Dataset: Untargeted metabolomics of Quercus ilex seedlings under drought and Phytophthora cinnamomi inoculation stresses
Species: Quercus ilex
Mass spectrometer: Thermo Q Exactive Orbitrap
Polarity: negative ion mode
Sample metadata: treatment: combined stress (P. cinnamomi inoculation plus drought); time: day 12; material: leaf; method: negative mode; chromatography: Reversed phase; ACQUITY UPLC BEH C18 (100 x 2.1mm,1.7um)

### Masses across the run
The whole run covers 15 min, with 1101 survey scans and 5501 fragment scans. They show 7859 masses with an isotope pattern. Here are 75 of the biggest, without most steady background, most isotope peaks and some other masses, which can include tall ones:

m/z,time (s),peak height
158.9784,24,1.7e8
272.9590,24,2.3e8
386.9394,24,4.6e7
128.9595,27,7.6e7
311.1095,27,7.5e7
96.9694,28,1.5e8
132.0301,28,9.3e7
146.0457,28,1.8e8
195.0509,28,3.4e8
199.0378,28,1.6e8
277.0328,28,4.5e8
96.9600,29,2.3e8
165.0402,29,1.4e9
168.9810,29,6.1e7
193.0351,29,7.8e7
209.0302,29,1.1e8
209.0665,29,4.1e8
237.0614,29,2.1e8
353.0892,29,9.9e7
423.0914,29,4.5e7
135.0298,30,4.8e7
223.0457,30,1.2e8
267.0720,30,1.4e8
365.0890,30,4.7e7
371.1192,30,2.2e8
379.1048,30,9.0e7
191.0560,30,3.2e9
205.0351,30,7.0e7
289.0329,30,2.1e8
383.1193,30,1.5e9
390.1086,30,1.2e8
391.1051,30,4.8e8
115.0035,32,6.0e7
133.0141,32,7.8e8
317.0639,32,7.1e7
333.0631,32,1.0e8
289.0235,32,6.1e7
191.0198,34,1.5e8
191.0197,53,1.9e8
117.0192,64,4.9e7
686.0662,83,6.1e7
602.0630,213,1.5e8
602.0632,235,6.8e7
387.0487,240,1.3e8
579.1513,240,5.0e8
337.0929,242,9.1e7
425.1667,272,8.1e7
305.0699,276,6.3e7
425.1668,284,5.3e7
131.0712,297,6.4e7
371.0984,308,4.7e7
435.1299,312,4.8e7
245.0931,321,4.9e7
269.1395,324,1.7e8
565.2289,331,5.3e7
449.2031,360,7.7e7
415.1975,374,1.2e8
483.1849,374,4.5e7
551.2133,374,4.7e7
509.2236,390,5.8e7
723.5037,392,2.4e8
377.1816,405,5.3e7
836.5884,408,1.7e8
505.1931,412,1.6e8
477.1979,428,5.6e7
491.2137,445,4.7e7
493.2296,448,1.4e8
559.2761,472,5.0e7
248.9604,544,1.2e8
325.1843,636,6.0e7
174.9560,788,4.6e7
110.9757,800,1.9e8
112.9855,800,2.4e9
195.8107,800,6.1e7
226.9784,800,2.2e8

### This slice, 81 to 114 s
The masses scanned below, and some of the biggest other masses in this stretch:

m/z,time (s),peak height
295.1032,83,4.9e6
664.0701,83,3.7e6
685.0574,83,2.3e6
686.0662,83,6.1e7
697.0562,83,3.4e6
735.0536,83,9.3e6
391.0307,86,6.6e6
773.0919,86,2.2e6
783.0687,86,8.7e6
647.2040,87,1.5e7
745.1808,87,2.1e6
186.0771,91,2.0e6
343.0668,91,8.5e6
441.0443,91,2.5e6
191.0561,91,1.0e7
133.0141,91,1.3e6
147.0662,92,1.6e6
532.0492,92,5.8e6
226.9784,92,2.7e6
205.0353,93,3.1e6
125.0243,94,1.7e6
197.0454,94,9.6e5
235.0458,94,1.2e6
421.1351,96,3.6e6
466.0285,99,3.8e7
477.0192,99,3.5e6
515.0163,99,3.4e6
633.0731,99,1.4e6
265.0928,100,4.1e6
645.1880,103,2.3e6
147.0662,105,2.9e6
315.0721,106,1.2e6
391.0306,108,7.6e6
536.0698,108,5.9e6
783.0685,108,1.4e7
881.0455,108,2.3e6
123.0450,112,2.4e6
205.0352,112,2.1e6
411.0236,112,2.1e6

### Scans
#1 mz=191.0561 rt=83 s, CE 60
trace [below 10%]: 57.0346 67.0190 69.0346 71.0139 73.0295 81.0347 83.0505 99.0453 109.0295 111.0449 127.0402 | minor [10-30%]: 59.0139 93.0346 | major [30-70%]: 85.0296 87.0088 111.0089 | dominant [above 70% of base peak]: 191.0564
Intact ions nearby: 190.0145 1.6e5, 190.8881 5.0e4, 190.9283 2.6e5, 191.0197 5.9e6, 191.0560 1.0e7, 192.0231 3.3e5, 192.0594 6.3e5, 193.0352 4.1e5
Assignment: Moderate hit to Quinic acid, O=C(O)C1(O)CC(O)C(O)C(O)C1; C7H12O6 as [M-H]-. The formula is firmer than the structure.
Annotated peaks: 191.0564 C7H11O6- precursor; 127.0402 C6H7O3- loss of CH2O2 + H2O; 111.0449 C6H7O2- loss of CH4O4; 109.0295 C6H5O2-; 99.0453 C5H7O2- loss of C2H4O4; 93.0346 C6H5O-; 87.0088 C3H3O3-; 85.0296 C4H5O2-; 83.0505 C5H7O-; 81.0347 C5H5O-; 73.0295 C3H5O2-; 71.0139 C3H3O2-; 69.0346 C4H5O-; 67.0190 C4H3O-; 59.0139 C2H3O2-; 57.0346 C3H5O-

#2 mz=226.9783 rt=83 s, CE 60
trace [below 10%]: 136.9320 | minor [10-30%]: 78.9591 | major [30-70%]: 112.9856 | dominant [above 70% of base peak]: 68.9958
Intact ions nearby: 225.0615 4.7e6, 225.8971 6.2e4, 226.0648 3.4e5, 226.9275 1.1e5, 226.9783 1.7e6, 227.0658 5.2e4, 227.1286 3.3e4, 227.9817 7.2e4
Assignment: Ion formula C4HF6O4-; adduct and structure open.
Annotated peaks: 112.9856 C2F3O2-; 68.9958 CF3-

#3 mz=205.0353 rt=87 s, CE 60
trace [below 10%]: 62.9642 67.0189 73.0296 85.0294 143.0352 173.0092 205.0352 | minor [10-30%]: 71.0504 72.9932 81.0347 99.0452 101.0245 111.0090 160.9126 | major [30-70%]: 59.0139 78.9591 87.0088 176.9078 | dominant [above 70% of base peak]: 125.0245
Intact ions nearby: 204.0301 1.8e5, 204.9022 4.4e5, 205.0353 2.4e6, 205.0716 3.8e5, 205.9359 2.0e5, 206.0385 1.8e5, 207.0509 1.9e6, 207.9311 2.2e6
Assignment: Ion C7H9O7-, likely [M-H]- of C7H10O7; structure open. Class: Carboxylic acids and derivatives.
Annotated peaks: 205.0352 C7H9O7- precursor; 173.0092 C6H5O6- loss of CH4O; 125.0245 C6H5O3- loss of CH4O4; 111.0090 C5H3O3- loss of C2H6O4; 101.0245 C4H5O3-; 99.0452 C5H7O2-; 87.0088 C3H3O3-; 81.0347 C5H5O-; 73.0296 C3H5O2-; 72.9932 C2HO3-; 71.0504 C4H7O-; 67.0189 C4H3O-; 59.0139 C2H3O2-
Structure candidates for C7H10O7 [M-H]-, most likely first: 2-methylcitrate, CC(C(=O)O)C(O)(CC(=O)O)C(=O)O, p=0.08; Homocitric acid, O=C(O)CCC(O)(CC(=O)O)C(=O)O, p=0.08; 2-methylisocitrate, CC(O)(C(=O)O)C(CC(=O)O)C(=O)O, p=0.06; 3-(carboxymethyl)-3-hydroxypentanedioic acid, O=C(O)CC(O)(CC(=O)O)CC(=O)O, p=0.03; none of these, p=0.75

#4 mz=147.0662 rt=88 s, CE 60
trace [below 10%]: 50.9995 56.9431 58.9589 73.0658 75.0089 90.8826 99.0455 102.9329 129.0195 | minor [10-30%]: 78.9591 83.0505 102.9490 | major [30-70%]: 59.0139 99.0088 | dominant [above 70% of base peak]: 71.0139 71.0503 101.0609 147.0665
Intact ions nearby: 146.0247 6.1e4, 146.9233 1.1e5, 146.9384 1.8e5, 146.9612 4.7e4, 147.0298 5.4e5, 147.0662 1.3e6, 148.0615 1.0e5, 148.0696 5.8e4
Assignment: Ion formula C6H11O4-; adduct and structure open.
Annotated peaks: 147.0665 C6H11O4- precursor; 101.0609 C5H9O2- loss of CH2O2; 99.0455 C5H7O2- loss of CH4O2; 99.0088 C4H3O3-; 83.0505 C5H7O- loss of CH2O2 + H2O; 75.0089 C2H3O3- loss of C4H8O; 73.0658 C4H9O- loss of C2H2O3; 71.0503 C4H7O- loss of C2H4O3; 71.0139 C3H3O2- loss of C3H8O2; 59.0139 C2H3O2- loss of C4H8O2

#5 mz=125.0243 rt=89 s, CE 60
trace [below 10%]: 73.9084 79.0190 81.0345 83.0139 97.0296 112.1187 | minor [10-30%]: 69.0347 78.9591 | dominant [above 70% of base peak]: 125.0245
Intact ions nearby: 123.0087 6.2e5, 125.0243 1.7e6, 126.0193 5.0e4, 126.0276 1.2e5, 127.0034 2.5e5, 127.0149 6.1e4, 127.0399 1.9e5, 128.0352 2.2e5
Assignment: Ion formula C6H5O3-; adduct and structure open.
Annotated peaks: 125.0245 C6H5O3- precursor; 97.0296 C5H5O2- loss of CO; 83.0139 C4H3O2- loss of C2H2O; 81.0345 C5H5O- loss of CO2; 79.0190 C5H3O- loss of CH2O2; 69.0347 C4H5O- loss of C2O2

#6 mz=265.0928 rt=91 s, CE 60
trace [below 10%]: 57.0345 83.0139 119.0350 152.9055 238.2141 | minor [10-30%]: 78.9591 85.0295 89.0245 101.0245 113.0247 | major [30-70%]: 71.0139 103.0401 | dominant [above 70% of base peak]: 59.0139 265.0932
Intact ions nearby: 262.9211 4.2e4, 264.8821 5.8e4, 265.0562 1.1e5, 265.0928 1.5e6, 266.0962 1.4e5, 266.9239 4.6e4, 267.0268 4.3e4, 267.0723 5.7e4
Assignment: Ion formula C10H17O8-; adduct and structure open. Class: Organooxygen compounds.
Annotated peaks: 265.0932 C10H17O8- precursor; 119.0350 C4H7O4-; 113.0247 C5H5O3-; 103.0401 C4H7O3-; 101.0245 C4H5O3-; 89.0245 C3H5O3-; 85.0295 C4H5O2-; 71.0139 C3H3O2-; 59.0139 C2H3O2-; 57.0345 C3H5O-

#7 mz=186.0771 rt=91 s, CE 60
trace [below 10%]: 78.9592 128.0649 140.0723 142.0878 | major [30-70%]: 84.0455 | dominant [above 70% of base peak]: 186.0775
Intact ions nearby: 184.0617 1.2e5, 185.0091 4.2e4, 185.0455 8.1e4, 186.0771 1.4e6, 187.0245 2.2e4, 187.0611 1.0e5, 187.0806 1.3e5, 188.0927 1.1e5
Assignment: Ion formula C8H12NO4-; adduct and structure open.
Annotated peaks: 186.0775 C8H12NO4- precursor; 142.0878 C7H12NO2- loss of CO2; 140.0723 C7H10NO2- loss of CH2O2; 84.0455 C4H6NO-

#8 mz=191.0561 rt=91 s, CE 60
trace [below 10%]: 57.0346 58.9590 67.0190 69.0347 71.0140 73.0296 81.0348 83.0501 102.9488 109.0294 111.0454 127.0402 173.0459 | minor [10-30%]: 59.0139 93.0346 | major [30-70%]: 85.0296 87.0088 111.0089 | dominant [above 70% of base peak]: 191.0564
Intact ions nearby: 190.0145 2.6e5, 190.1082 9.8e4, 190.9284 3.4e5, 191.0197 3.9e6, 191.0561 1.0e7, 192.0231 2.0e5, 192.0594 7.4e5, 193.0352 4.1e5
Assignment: [M-H]- of Quinic acid (C7H12O6); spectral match. O=C(O)C1(O)CC(O)C(O)C(O)C1 Regioisomers cannot be ruled out by MS2.
Annotated peaks: 191.0564 C7H11O6- precursor; 173.0459 C7H9O5- loss of H2O; 127.0402 C6H7O3- loss of CH2O2 + H2O; 111.0454 C6H7O2- loss of CH4O4; 109.0294 C6H5O2-; 93.0346 C6H5O-; 87.0088 C3H3O3-; 85.0296 C4H5O2-; 83.0501 C5H7O-; 81.0348 C5H5O-; 73.0296 C3H5O2-; 71.0140 C3H3O2-; 69.0347 C4H5O-; 67.0190 C4H3O-; 59.0139 C2H3O2- acetate or sugar cross-ring ion; 57.0346 C3H5O-

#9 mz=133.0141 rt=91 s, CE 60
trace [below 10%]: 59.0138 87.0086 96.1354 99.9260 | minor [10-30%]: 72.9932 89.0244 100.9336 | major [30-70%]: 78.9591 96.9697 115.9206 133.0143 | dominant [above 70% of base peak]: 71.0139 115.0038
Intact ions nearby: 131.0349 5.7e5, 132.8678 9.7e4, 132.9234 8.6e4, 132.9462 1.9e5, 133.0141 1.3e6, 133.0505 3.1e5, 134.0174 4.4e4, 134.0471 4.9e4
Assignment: Ion formula C4H5O5-; adduct and structure open.
Annotated peaks: 133.0143 C4H5O5- precursor; 115.0038 C4H3O4- loss of H2O; 89.0244 C3H5O3- loss of CO2; 87.0086 C3H3O3- loss of CH2O2; 72.9932 C2HO3- loss of C2H4O2; 71.0139 C3H3O2- loss of CH2O3; 59.0138 C2H3O2- loss of C2H2O3

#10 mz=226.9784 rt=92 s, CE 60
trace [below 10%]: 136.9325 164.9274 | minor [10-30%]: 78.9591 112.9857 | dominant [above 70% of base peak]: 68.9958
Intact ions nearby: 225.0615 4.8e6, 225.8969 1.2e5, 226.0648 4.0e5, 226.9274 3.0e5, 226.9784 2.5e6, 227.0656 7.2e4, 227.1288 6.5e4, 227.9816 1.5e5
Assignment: Ion formula C4HF6O4-; adduct and structure open.
Annotated peaks: 112.9857 C2F3O2-; 68.9958 CF3-

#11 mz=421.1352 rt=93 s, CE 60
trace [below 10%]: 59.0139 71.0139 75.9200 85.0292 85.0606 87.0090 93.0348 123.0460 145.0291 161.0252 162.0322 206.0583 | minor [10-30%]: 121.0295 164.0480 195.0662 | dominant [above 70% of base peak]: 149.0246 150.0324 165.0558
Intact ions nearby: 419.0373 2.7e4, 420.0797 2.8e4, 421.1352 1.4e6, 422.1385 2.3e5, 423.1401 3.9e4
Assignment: Ion formula C17H25O12-; adduct and structure open. Class: Organooxygen compounds.
Annotated peaks: 195.0662 C10H11O4-; 165.0558 C9H9O3-; 164.0480 C9H8O3-•; 161.0252 C9H5O3-; 150.0324 C8H6O3-•; 149.0246 C8H5O3-; 145.0291 C9H5O2-; 123.0460 C7H7O2-; 121.0295 C7H5O2-; 87.0090 C3H3O3-; 85.0292 C4H5O2-; 71.0139 C3H3O2-; 59.0139 C2H3O2-

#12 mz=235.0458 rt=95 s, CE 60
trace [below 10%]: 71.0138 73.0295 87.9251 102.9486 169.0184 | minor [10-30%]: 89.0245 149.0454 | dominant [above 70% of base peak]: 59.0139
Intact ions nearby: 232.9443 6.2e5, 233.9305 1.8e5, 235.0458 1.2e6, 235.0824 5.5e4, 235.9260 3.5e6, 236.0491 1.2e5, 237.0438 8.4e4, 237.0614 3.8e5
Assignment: Ion C8H11O8-, likely [M-H]- of C8H12O8; structure open.
Annotated peaks: 149.0454 C5H9O5- loss of C3H2O3; 89.0245 C3H5O3-; 73.0295 C3H5O2-; 71.0138 C3H3O2-; 59.0139 C2H3O2-

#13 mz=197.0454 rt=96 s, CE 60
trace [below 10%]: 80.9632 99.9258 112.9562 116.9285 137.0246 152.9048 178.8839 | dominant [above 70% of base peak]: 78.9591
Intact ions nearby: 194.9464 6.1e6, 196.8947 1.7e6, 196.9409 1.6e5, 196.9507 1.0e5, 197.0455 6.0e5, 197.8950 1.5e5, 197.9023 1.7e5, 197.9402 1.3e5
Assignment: Ion formula C9H9O5-; adduct and structure open. This ion alone may not settle the call. Much of the strong signal is not assigned to this ion. The spectrum may be mixed.

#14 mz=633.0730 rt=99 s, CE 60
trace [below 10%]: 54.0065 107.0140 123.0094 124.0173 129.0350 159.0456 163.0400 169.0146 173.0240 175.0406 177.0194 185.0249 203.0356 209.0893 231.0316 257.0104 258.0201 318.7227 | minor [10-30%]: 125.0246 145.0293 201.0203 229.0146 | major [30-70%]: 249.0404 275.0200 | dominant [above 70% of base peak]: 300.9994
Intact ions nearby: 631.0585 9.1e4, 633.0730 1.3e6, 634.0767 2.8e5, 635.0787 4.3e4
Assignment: Ion C27H21O18-, likely [M-H]- of C27H22O18; structure open.
Annotated peaks: 275.0200 C13H7O7-; 249.0404 C12H9O6-; 203.0356 C11H7O4-; 177.0194 C9H5O4-; 175.0406 C10H7O3-; 169.0146 C7H5O5-; 163.0400 C9H7O3-; 159.0456 C10H7O2-; 145.0293 C9H5O2-; 129.0350 C9H5O-; 125.0246 C6H5O3-

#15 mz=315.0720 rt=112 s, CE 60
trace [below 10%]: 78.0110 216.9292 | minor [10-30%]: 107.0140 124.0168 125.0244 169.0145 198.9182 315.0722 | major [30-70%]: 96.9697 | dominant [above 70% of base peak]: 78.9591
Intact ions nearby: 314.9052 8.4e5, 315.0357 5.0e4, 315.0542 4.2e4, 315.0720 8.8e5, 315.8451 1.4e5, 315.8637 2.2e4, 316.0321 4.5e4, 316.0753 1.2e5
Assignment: Fragments with one fitting formula: 125.0244 C6H5O3-. No formula scored well. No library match. The spectrum may be mixed.

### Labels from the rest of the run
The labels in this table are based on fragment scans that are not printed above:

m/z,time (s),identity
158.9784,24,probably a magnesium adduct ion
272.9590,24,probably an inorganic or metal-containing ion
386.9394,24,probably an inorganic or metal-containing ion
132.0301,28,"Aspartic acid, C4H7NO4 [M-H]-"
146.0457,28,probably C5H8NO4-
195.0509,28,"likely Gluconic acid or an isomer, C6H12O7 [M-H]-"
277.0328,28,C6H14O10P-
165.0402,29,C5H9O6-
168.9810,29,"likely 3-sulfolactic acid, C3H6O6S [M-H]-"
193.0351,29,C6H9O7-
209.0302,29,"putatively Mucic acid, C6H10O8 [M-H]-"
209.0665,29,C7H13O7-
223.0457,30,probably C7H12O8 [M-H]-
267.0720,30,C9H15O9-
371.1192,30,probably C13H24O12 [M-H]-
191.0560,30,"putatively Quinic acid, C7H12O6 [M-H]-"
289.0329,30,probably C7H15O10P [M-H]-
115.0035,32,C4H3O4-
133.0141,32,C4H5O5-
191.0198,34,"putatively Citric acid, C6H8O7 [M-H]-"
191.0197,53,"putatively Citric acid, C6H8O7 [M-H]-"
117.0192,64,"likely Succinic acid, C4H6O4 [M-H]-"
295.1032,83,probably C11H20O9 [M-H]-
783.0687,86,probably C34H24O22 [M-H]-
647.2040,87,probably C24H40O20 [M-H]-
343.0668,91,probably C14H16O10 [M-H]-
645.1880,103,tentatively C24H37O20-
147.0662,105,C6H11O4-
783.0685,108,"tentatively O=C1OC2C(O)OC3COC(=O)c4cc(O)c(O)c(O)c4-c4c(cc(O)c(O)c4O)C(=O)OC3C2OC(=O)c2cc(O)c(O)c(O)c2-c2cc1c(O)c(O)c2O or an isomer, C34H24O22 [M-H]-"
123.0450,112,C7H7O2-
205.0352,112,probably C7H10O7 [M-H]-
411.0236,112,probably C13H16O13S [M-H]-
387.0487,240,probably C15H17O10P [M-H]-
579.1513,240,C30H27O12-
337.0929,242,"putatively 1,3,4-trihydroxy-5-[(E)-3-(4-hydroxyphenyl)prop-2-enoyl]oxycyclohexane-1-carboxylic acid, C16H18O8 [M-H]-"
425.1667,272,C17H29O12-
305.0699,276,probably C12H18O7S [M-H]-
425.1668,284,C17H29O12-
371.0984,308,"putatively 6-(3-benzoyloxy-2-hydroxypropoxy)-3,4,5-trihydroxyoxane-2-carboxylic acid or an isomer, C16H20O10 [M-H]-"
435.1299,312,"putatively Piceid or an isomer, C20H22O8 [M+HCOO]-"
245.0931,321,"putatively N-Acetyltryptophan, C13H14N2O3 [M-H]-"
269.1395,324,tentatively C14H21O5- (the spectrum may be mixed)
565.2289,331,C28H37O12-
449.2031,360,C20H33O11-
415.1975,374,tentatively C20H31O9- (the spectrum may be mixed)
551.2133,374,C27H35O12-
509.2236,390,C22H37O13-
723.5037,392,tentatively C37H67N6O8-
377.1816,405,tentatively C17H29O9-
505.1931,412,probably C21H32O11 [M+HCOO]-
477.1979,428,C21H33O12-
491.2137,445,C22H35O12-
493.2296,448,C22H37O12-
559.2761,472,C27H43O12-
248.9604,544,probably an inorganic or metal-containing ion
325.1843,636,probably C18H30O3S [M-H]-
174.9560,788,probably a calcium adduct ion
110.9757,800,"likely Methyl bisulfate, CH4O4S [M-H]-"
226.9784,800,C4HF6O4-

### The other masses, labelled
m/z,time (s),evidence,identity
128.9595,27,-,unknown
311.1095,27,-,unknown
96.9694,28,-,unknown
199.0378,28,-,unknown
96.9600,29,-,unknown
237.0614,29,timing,probably [M+HCOO]- of the molecule that gives 191.0560 (putatively Quinic acid)
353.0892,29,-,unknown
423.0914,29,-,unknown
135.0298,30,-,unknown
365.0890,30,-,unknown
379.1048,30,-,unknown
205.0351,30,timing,probably [M-H-H2O]- of the molecule that gives 223.0457 (C7H12O8)
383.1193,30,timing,probably [2M-H]- of the molecule that gives 191.0560 (putatively Quinic acid)
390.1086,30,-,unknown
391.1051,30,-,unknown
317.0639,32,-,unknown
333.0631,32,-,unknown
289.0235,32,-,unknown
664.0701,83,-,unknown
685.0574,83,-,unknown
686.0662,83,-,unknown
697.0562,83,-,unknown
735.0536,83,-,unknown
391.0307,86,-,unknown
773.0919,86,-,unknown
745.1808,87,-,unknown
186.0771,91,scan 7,C8H12NO4-
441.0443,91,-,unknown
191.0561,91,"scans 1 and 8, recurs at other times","putatively Quinic acid, C7H12O6 [M-H]- (perhaps background, or a peak's tail)"
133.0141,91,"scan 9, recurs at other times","C4H5O5- (perhaps background, or a peak's tail)"
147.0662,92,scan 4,C6H11O4-
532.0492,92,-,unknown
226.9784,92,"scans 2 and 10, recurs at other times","C4HF6O4- (perhaps background, or a peak's tail)"
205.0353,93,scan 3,probably C7H10O7 [M-H]-
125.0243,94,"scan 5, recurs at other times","C6H5O3- (perhaps background, or a peak's tail)"
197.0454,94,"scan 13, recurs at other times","probably C9H9O5- (the spectrum may be mixed) (perhaps background, or a peak's tail)"
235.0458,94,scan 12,probably C8H12O8 [M-H]-
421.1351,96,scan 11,C17H25O12-
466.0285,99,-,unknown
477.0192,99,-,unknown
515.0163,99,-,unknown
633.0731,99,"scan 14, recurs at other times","probably C27H22O18 [M-H]- (perhaps background, or a peak's tail)"
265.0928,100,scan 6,C10H17O8-
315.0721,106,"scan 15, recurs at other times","unknown (perhaps background, or a peak's tail)"
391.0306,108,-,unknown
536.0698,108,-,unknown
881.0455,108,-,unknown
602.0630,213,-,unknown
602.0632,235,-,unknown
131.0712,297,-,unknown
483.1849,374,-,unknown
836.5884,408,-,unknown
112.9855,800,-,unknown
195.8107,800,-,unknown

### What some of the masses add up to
- At 30 s, 2 masses probably come from one molecule, C7H12O8: 223.0457 [M-H]- and 205.0351 [M-H-H2O]-.
- At 30 s, 3 masses probably come from one molecule, putatively Quinic acid (C7H12O6): 191.0560 [M-H]-, 237.0614 [M+HCOO]- and 383.1193 [2M-H]-.